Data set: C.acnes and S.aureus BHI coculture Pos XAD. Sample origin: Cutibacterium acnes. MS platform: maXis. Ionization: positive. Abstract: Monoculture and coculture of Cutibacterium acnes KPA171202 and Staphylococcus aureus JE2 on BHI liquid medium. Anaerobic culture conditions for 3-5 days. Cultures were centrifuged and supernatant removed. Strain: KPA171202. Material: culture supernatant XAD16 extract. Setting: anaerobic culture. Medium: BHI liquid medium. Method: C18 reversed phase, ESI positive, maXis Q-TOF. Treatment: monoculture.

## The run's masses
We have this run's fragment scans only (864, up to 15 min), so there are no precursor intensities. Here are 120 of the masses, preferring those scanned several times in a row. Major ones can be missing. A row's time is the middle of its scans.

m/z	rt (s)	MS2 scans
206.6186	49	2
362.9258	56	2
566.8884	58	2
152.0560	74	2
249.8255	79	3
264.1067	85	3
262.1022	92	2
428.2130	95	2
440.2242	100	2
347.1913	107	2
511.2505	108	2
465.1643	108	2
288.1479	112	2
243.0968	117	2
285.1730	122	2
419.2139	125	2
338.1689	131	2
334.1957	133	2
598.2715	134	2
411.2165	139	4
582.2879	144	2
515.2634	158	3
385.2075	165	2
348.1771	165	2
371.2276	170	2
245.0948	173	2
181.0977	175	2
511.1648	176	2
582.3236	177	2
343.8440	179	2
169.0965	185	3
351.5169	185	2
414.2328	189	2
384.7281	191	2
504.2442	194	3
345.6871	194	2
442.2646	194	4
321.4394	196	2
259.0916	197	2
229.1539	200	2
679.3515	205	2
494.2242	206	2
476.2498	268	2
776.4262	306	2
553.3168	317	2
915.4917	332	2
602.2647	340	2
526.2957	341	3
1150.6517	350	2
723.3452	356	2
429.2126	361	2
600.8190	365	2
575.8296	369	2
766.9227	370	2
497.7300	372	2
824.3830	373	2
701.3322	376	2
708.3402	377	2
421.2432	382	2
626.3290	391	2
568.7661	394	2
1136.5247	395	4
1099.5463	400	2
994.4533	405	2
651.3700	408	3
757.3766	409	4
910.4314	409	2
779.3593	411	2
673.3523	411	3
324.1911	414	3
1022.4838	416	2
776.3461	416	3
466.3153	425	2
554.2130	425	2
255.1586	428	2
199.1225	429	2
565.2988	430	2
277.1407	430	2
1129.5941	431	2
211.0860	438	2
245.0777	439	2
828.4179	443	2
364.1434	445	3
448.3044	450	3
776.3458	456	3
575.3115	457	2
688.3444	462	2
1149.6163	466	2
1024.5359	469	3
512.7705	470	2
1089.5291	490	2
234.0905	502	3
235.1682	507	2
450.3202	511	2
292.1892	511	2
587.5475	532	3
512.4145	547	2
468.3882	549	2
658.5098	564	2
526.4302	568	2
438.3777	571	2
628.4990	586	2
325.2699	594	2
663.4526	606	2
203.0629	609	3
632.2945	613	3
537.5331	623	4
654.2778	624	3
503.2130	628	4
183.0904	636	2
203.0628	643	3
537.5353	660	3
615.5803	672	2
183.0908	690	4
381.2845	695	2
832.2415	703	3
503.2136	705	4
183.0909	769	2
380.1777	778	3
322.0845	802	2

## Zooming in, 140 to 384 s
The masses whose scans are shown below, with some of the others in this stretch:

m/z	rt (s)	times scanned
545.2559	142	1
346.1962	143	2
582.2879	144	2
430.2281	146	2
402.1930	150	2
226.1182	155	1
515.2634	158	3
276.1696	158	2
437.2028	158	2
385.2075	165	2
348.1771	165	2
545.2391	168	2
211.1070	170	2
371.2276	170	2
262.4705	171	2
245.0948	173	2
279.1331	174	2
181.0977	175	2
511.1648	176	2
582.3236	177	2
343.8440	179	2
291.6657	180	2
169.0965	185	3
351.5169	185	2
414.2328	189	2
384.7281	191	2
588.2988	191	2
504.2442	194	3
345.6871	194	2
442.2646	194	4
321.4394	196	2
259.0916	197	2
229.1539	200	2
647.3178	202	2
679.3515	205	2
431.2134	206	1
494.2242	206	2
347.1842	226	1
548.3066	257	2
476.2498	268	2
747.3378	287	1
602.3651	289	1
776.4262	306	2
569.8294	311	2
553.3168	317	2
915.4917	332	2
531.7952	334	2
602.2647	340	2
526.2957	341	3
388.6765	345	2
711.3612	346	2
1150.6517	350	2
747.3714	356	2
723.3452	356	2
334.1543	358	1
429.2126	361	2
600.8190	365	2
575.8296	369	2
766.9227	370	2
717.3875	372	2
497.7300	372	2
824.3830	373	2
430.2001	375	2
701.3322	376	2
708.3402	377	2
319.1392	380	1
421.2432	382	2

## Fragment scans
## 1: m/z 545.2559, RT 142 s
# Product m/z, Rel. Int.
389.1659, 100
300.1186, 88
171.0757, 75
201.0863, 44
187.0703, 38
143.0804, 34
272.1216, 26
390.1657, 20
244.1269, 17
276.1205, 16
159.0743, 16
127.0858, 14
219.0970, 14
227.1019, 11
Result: Fragments with one fitting formula: 171.0757 C7H11N2O3+, 143.0804 C6H11N2O2+, 127.0858 C6H11N2O+. Formula: undetermined. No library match.

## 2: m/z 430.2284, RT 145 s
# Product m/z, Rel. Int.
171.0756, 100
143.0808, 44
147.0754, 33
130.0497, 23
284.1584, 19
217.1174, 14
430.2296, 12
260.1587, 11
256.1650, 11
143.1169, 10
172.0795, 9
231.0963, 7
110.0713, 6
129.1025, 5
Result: C18H32N5O7+; most likely C18H31N5O7 as [M+H]+. No structure assigned. Confidence 0.96.
Fragment ions: 110.0713 = C5H8N3+ | 129.1025 = C6H13N2O+ | 130.0497 = C5H8NO3+ | 143.0808 = C6H11N2O2+ | 143.1169 = C7H15N2O+ | 147.0754 = C5H11N2O3+ | 171.0756 = C7H11N2O3+ | 217.1174 = C9H17N2O4+ | 231.0963 = C9H15N2O5+ (loss of C9H17N3O2) | 256.1650 = C12H22N3O3+ (loss of C6H10N2O4) | 260.1587 = C11H22N3O4+ (loss of C7H10N2O3) | 284.1584 = C13H22N3O4+ (loss of C5H10N2O3) | 430.2296 = C18H32N5O7+ precursor

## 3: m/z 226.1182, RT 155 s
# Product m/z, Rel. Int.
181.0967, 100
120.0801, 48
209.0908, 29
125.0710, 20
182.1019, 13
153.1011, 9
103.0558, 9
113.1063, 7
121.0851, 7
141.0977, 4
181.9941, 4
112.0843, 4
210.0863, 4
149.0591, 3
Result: Tentative composition C10H16N3O3+. Confidence 0.87. Likely class: Carboxylic acids and derivatives.
Fragment ions: 113.1063 = C6H13N2+ (loss of C4H3NO3) | 120.0801 = C8H10N+ (loss of C2H6N2O3) | 125.0710 = C6H9N2O+ (loss of C4H7NO2) | 153.1011 = C8H13N2O+ (loss of C2H3NO2) | 181.0967 = C9H13N2O2+ (loss of CH3NO) | 209.0908 = C10H13N2O3+ (loss of NH3)

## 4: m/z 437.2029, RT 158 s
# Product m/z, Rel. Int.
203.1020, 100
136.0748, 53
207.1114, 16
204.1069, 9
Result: C20H29N4O7+; most likely C20H28N4O7 as [M+H]+. No structure assigned. Confidence 0.94. Likely class: Polypeptides.
Fragment ions: 136.0748 = C8H10NO+ | 203.1020 = C8H15N2O4+ | 207.1114 = C11H15N2O2+
Chance of each structure for C20H28N4O7 [M+H]+: CC(N)C(=O)NC(Cc1ccc(O)cc1)C(=O)N1CCCC1C(=O)NC(CO)C(=O)O (in silico): 0.21 | other: 0.79

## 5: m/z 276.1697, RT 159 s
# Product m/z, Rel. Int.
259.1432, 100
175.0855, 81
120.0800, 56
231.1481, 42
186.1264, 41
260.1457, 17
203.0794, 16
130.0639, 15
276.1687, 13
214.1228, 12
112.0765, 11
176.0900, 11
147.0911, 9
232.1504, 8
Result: Composition C15H22N3O2+; not identified further. Confidence 1.00. Likely class: Carboxylic acids and derivatives.
Fragment ions: 120.0800 = C8H10N+ (loss of C7H12N2O2) | 130.0639 = C9H8N+ (loss of C6H14N2O2) | 147.0911 = C9H11N2+ (loss of C6H11NO2) | 175.0855 = C10H11N2O+ (loss of C5H11NO) | 186.1264 = C13H16N+ (loss of C2H6N2O2) | 214.1228 = C14H16NO+ (loss of CH6N2O) | 231.1481 = C14H19N2O+ (loss of CH3NO) | 259.1432 = C15H19N2O2+ (loss of NH3) | 276.1687 = C15H22N3O2+ precursor
Chance of each structure for C15H21N3O2 [M+H]+: 3-(4-aminobutyl)-6-benzylpiperazine-2,5-dione, NCCCCC1NC(=O)C(Cc2ccccc2)NC1=O: 0.18 | CC(C)(N)CC1NC(=O)C(Cc2ccccc2)NC1=O (in silico): 0.03 | other: 0.79

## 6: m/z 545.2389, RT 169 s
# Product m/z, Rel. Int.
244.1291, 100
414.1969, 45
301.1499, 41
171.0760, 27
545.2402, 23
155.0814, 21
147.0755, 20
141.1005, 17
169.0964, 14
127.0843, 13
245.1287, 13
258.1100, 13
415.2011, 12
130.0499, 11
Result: Fragments with one fitting formula: 171.0760 C7H11N2O3+, 169.0964 C8H13N2O2+, 155.0814 C7H11N2O2+, 147.0755 C5H11N2O3+, 130.0499 C5H8NO3+. Formula: undetermined. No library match.

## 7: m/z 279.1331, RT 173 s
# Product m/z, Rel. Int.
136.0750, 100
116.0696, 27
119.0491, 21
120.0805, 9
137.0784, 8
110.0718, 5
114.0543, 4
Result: C14H18N2O4, [M+H]+: tyrosyl-proline or an isomer (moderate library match). NC(Cc1ccc(O)cc1)C(=O)N1CCCC1C(=O)O. (Carboxylic acids and derivatives).
Fragment ions: 114.0543 = C5H8NO2+ (loss of C9H11NO2) | 116.0696 = C5H10NO2+ (loss of C9H9NO2) | 119.0491 = C8H7O+ (loss of C6H12N2O3) | 120.0805 = C8H10N+ (loss of C6H9NO4) | 136.0750 = C8H10NO+ (loss of C6H9NO3)

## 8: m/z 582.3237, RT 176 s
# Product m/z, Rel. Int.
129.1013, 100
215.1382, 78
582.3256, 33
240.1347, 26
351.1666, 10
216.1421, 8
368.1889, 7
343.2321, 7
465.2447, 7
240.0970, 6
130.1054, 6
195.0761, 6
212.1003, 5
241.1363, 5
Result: C26H44N7O8+; most likely C26H43N7O8 as [M+H]+. No structure assigned. Confidence 0.99. Likely class: Polypeptides.
Fragment ions: 129.1013 = C6H13N2O+ | 195.0761 = C9H11N2O3+ | 215.1382 = C10H19N2O3+ | 240.0970 = C10H14N3O4+ | 240.1347 = C13H20O4+• | 343.2321 = C16H31N4O4+ | 465.2447 = C21H33N6O6+ (loss of C5H11NO2) | 582.3256 = C26H44N7O8+ precursor
Chance of each structure for C26H43N7O8 [M+H]+: CC(C)C(NC(=O)C1CCCN1C(=O)C(CCCCN)NC(=O)C(CCC(N)=O)NC(=O)C1CCC(=O)N1)C(=O)O (in silico): 0.17 | other: 0.83

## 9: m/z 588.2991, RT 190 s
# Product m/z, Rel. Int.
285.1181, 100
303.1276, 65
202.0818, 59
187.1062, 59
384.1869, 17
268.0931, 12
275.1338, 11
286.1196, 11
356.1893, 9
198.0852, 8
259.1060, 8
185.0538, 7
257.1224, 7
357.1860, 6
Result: C24H42N7O10+; most likely C24H41N7O10 as [M+H]+. No structure assigned. Confidence 0.96. Likely class: Carboxylic acids and derivatives.
Fragment ions: 187.1062 = C8H15N2O3+ | 202.0818 = C7H12N3O4+ | 257.1224 = C9H21O8+ | 259.1060 = C14H15N2O3+ | 268.0931 = C12H10N7O+ | 275.1338 = C10H19N4O5+ | 285.1181 = C11H17N4O5+ | 303.1276 = C10H23O10+ | 356.1893 = C14H30NO9+ | 384.1869 = C16H26N5O6+

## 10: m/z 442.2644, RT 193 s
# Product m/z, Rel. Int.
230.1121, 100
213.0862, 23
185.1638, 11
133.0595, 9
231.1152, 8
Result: C20H36N5O6+; most likely C20H35N5O6 as [M+H]+. No structure assigned. Confidence 0.99.
Fragment ions: 133.0595 = C4H9N2O3+ | 185.1638 = C10H21N2O+ | 213.0862 = C9H13N2O4+ | 230.1121 = C9H16N3O4+
Chance of each structure for C20H35N5O6 [M+H]+: CCC(C)C(N)C(=O)NC(C(=O)N1CCCC1C(=O)NC(CC(N)=O)C(=O)O)C(C)C (in silico): 0.10 | CC(C)CC(N)C(=O)NC(C(=O)N1CCCC1C(=O)NC(CC(N)=O)C(=O)O)C(C)C (in silico): 0.07 | other: 0.83

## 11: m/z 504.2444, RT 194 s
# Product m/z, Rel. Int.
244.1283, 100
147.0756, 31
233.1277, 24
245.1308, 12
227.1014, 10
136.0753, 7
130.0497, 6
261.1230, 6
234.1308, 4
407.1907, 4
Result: C24H34N5O7+; most likely C24H33N5O7 as [M+H]+. No structure assigned. Confidence 0.99. Likely class: Polypeptides.
Fragment ions: 130.0497 = C5H8NO3+ | 136.0753 = C8H10NO+ | 147.0756 = C5H11N2O3+ | 227.1014 = C10H15N2O4+ | 233.1277 = C13H17N2O2+ | 244.1283 = C10H18N3O4+ | 261.1230 = C14H17N2O3+
Chance of each structure for C24H33N5O7 [M+H]+: NC(=O)CCC(NC(=O)C1CCCN1C(=O)C(Cc1ccc(O)cc1)NC(=O)C1CCCN1)C(=O)O (in silico): 0.23 | other: 0.77

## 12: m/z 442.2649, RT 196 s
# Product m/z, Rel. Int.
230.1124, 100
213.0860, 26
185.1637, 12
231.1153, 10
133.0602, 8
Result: C20H36N5O6+; most likely C20H35N5O6 as [M+H]+. No structure assigned. Confidence 1.00.
Fragment ions: 133.0602 = C4H9N2O3+ | 185.1637 = C10H21N2O+ | 213.0860 = C9H13N2O4+ | 230.1124 = C9H16N3O4+
Chance of each structure for C20H35N5O6 [M+H]+: CCC(C)C(N)C(=O)NC(C(=O)N1CCCC1C(=O)NC(CC(N)=O)C(=O)O)C(C)C (in silico): 0.10 | CC(C)CC(N)C(=O)NC(C(=O)N1CCCC1C(=O)NC(CC(N)=O)C(=O)O)C(C)C (in silico): 0.07 | other: 0.83

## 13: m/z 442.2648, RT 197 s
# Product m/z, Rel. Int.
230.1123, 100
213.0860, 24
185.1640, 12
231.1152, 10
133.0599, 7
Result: C20H36N5O6+; most likely C20H35N5O6 as [M+H]+. No structure assigned. Confidence 1.00.
Fragment ions: 133.0599 = C4H9N2O3+ | 185.1640 = C10H21N2O+ | 213.0860 = C9H13N2O4+ | 230.1123 = C9H16N3O4+
Chance of each structure for C20H35N5O6 [M+H]+: CCC(C)C(N)C(=O)NC(C(=O)N1CCCC1C(=O)NC(CC(N)=O)C(=O)O)C(C)C (in silico): 0.10 | CC(C)CC(N)C(=O)NC(C(=O)N1CCCC1C(=O)NC(CC(N)=O)C(=O)O)C(C)C (in silico): 0.07 | other: 0.83

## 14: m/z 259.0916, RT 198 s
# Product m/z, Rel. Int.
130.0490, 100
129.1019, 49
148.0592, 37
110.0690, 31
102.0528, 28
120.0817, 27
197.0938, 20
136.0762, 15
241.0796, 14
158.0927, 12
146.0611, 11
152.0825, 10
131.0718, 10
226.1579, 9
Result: Composition C10H15N2O6+; not identified further. Confidence 0.98. Likely class: Carboxylic acids and derivatives.
Fragment ions: 129.1019 = C6H13N2O+ (loss of C4H2O5) | 130.0490 = C5H8NO3+ (loss of C5H7NO3) | 131.0718 = C9H9N+• | 148.0592 = C5H10NO4+ (loss of C5H5NO2) | 152.0825 = C9H12O2+•

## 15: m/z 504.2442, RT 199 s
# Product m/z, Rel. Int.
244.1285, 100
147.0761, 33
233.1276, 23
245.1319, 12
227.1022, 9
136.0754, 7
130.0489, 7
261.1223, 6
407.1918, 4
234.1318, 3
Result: C24H34N5O7+; most likely C24H33N5O7 as [M+H]+. No structure assigned. Confidence 0.99. Likely class: Polypeptides.
Fragment ions: 130.0489 = C5H8NO3+ | 136.0754 = C8H10NO+ | 147.0761 = C5H11N2O3+ | 227.1022 = C10H15N2O4+ | 233.1276 = C13H17N2O2+ | 244.1285 = C10H18N3O4+ | 261.1223 = C14H17N2O3+
Chance of each structure for C24H33N5O7 [M+H]+: NC(=O)CCC(NC(=O)C1CCCN1C(=O)C(Cc1ccc(O)cc1)NC(=O)C1CCCN1)C(=O)O (in silico): 0.23 | other: 0.77

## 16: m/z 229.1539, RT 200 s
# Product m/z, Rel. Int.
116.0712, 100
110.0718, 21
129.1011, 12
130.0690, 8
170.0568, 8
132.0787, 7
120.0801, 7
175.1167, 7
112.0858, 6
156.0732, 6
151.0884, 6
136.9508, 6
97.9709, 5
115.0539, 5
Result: C11H21N2O3+; most likely C11H20N2O3 as [M+H]+. No structure assigned. Confidence 0.91. Likely class: Carboxylic acids and derivatives.
Fragment ions: 115.0539 = C9H7+ | 116.0712 = C5H10NO2+ (loss of C6H11NO) | 120.0801 = C8H10N+ | 129.1011 = C6H13N2O+ (loss of C5H8O2)

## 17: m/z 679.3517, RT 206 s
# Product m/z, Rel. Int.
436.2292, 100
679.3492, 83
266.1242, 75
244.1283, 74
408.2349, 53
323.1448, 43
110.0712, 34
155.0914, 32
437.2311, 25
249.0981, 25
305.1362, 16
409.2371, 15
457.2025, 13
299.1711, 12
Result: C29H47N10O9+; most likely C29H46N10O9 as [M+H]+. No structure assigned. Confidence 0.99. Likely class: Polypeptides.
Fragment ions: 110.0712 = C5H8N3+ | 155.0914 = C6H11N4O+ | 244.1283 = C10H18N3O4+ | 249.0981 = C11H13N4O3+ | 266.1242 = C11H16N5O3+ | 436.2292 = C19H30N7O5+ | 679.3492 = C29H47N10O9+ precursor
Chance of each structure for C29H46N10O9 [M+H]+: CC(C)CC(NC(=O)CNC(=O)C(CCC(N)=O)NC(=O)C(N)Cc1cnc[nH]1)C(=O)N1CCCC1C(=O)NC(CCC(N)=O)C(=O)O: 0.46 | CCC(C)C(NC(=O)CNC(=O)C(CCC(N)=O)NC(=O)C(N)Cc1cnc[nH]1)C(=O)N1CCCC1C(=O)NC(CCC(N)=O)C(=O)O (in silico): 0.05 | other: 0.49

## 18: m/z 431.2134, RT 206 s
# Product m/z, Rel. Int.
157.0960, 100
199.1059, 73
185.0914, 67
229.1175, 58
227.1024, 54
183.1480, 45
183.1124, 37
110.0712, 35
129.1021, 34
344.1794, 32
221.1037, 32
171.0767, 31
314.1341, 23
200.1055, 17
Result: Fragments with one fitting formula: 129.1021 C6H13N2O+, 110.0712 C5H8N3+. Commonly read as 110.0712 (histidine immonium), though other structures fit. Formula: undetermined. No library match.

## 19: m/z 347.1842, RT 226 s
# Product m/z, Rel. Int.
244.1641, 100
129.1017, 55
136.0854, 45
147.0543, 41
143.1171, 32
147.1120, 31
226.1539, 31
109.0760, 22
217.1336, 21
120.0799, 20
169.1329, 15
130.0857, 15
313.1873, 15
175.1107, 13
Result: Fragments with one fitting formula: 169.1329 C9H17N2O+, 147.1120 C6H15N2O2+, 143.1171 C7H15N2O+, 130.0857 C6H12NO2+, 129.1017 C6H13N2O+, 120.0799 C8H10N+, 109.0760 C6H9N2+. Commonly read as 120.0799 (phenylalanine immonium), though other structures fit. Formula: undetermined. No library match.

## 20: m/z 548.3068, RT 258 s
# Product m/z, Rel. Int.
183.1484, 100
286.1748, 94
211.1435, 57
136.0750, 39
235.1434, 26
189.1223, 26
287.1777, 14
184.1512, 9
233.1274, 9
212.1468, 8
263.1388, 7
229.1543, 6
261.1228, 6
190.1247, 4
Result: Composition C27H42N5O7+; not identified further. Confidence 0.99. Likely class: Polypeptides.
Fragment ions: 136.0750 = C8H10NO+ | 183.1484 = C10H19N2O+ | 189.1223 = C8H17N2O3+ | 211.1435 = C11H19N2O2+ | 229.1543 = C11H21N2O3+ | 233.1274 = C13H17N2O2+ | 235.1434 = C13H19N2O2+ | 261.1228 = C14H17N2O3+ | 263.1388 = C14H19N2O3+ | 286.1748 = C13H24N3O4+

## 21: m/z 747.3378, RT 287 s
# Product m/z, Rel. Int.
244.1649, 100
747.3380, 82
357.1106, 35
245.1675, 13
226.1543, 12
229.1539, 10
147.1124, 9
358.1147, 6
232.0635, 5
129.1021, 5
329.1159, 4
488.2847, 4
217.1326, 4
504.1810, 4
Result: Fragments with one fitting formula: 147.1124 C6H15N2O2+, 129.1021 C6H13N2O+. Formula: undetermined. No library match.

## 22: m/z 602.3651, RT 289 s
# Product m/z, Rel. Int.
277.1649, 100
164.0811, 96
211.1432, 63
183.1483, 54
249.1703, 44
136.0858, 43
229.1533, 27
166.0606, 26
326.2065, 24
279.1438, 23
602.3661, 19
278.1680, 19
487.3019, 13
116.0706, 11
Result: Fragments with one fitting formula: 136.0858 C7H10N3+, 116.0706 C5H10NO2+. Formula: undetermined. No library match.

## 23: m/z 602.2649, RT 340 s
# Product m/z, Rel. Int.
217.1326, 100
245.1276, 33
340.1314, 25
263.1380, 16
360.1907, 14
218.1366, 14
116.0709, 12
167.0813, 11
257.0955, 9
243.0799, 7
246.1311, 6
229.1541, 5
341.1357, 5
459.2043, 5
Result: C29H40N5O7S+; most likely C29H39N5O7S as [M+H]+. No structure assigned. Confidence 0.97.
Fragment ions: 116.0709 = C5H10NO2+ | 167.0813 = C8H11N2O2+ | 217.1326 = C13H17N2O+ | 229.1541 = C11H21N2O3+ | 243.0799 = C18H11O+ | 245.1276 = C14H17N2O2+ | 257.0955 = C19H13O+ | 263.1380 = C14H19N2O3+ | 340.1314 = C15H22N3O4S+ | 459.2043 = C23H31N4O4S+ (loss of C6H9NO3)
Chance of each structure for C29H39N5O7S [M+H]+: CSCCC(NC(=O)C1CCC(=O)N1)C(=O)N1CCCC1C(=O)NC(Cc1ccccc1)C(=O)N1CCCC1C(=O)O (in silico): 0.22 | other: 0.78

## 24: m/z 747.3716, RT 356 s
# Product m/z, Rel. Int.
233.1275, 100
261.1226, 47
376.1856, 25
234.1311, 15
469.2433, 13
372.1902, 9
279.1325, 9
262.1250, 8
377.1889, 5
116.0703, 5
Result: C39H51N6O9+; most likely C39H50N6O9 as [M+H]+. No structure assigned. Confidence 0.96. Likely class: Polypeptides.
Fragment ions: 116.0703 = C5H10NO2+ | 233.1275 = C13H17N2O2+ | 261.1226 = C14H17N2O3+ | 279.1325 = C14H19N2O4+ | 372.1902 = C20H26N3O4+ | 376.1856 = C19H26N3O5+ | 469.2433 = C25H33N4O5+

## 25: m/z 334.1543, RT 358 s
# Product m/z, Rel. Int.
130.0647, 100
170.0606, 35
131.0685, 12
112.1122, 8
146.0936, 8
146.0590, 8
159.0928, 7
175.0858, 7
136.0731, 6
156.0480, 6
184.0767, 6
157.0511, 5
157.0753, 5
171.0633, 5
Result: C20H20N3O2+; most likely C20H19N3O2 as [M+H]+. No structure assigned. Confidence 0.94.
Fragment ions: 130.0647 = C9H8N+ | 146.0590 = C9H8NO+ (loss of C11H12N2O) | 157.0753 = C10H9N2+ (loss of C10H11NO2) | 175.0858 = C10H11N2O+ (loss of C10H9NO)

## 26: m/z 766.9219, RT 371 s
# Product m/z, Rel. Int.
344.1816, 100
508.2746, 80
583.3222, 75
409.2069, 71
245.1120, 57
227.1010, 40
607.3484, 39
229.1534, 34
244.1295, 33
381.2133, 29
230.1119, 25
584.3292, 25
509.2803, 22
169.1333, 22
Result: Fragments with one fitting formula: 169.1333 C9H17N2O+. Formula: undetermined. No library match.

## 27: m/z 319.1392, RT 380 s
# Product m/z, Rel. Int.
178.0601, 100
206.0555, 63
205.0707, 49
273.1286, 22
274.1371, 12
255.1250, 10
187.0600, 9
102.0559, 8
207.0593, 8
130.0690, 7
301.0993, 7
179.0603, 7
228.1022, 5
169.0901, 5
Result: C15H19N4O4+; most likely C15H18N4O4 as [M+H]+. No structure assigned. Confidence 0.92. Likely class: Carboxylic acids and derivatives. A better scan would help confirm this.
Fragment ions: 178.0601 = C8H8N3O2+ (loss of C7H11NO2) | 179.0603 = C12H7N2+ | 187.0600 = C9H7N4O+ (loss of C6H12O3) | 205.0707 = C9H9N4O2+ (loss of C6H10O2) | 206.0555 = C9H8N3O3+ (loss of C6H11NO)

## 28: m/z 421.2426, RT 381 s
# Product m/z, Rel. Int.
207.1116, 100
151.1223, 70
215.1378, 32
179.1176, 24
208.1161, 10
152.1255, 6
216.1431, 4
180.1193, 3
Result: C21H33N4O5+; most likely C21H32N4O5 as [M+H]+. No structure assigned. Confidence 0.84. Likely class: Carboxylic acids and derivatives.
Fragment ions: 151.1223 = C9H15N2+ | 179.1176 = C10H15N2O+ | 207.1116 = C11H15N2O2+ | 215.1378 = C10H19N2O3+

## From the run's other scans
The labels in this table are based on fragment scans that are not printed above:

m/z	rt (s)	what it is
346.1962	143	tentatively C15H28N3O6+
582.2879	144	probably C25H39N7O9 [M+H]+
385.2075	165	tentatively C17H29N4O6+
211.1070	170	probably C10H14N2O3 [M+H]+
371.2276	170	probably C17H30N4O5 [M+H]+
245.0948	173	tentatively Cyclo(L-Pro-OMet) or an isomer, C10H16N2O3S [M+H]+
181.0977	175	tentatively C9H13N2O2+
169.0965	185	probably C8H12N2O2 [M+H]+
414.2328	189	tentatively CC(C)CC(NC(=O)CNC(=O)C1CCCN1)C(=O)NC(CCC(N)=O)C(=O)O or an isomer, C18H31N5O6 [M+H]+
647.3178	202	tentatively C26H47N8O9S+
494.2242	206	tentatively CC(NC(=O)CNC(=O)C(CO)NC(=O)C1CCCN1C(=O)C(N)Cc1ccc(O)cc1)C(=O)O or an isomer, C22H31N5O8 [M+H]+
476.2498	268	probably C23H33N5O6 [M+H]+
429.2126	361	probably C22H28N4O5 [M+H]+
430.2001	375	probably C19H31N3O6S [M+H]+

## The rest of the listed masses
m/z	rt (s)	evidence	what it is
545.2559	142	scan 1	unknown
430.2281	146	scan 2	probably C18H31N5O7 [M+H]+
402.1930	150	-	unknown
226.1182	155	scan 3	tentatively C10H16N3O3+
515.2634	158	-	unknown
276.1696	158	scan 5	C15H22N3O2+
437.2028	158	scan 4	probably C20H28N4O7 [M+H]+
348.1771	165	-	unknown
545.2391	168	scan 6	unknown
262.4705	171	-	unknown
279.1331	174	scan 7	tentatively tyrosyl-proline or an isomer, C14H18N2O4 [M+H]+
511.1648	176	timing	probably [2M+Na]+ of the molecule that gives 245.0948 (tentatively Cyclo(L-Pro-OMet) or an isomer)
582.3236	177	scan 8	probably C26H43N7O8 [M+H]+
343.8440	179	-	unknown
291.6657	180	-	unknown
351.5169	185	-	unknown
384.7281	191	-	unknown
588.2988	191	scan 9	probably C24H41N7O10 [M+H]+
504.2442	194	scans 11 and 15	probably C24H33N5O7 [M+H]+
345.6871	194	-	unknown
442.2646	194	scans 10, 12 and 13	probably C20H35N5O6 [M+H]+
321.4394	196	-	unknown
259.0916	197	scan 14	C10H15N2O6+
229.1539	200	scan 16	probably C11H20N2O3 [M+H]+
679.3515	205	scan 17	probably C29H46N10O9 [M+H]+
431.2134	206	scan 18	unknown
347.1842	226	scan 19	unknown
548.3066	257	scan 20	C27H42N5O7+
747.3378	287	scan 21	unknown
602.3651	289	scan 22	unknown
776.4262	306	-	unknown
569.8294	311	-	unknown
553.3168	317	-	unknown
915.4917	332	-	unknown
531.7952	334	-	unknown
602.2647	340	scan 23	probably C29H39N5O7S [M+H]+
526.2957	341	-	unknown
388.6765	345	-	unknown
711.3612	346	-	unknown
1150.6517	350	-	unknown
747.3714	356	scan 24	probably C39H50N6O9 [M+H]+
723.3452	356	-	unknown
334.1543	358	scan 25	probably C20H19N3O2 [M+H]+
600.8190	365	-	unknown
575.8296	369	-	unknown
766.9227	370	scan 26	unknown
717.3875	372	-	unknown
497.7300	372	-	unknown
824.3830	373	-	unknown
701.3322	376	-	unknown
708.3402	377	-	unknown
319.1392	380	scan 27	probably C15H18N4O4 [M+H]+
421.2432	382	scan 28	probably C21H32N4O5 [M+H]+

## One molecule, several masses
- At 173 s, 2 masses probably come from one molecule, tentatively Cyclo(L-Pro-OMet) or an isomer (C10H16N2O3S): 245.0948 [M+H]+ and 511.1648 [2M+Na]+.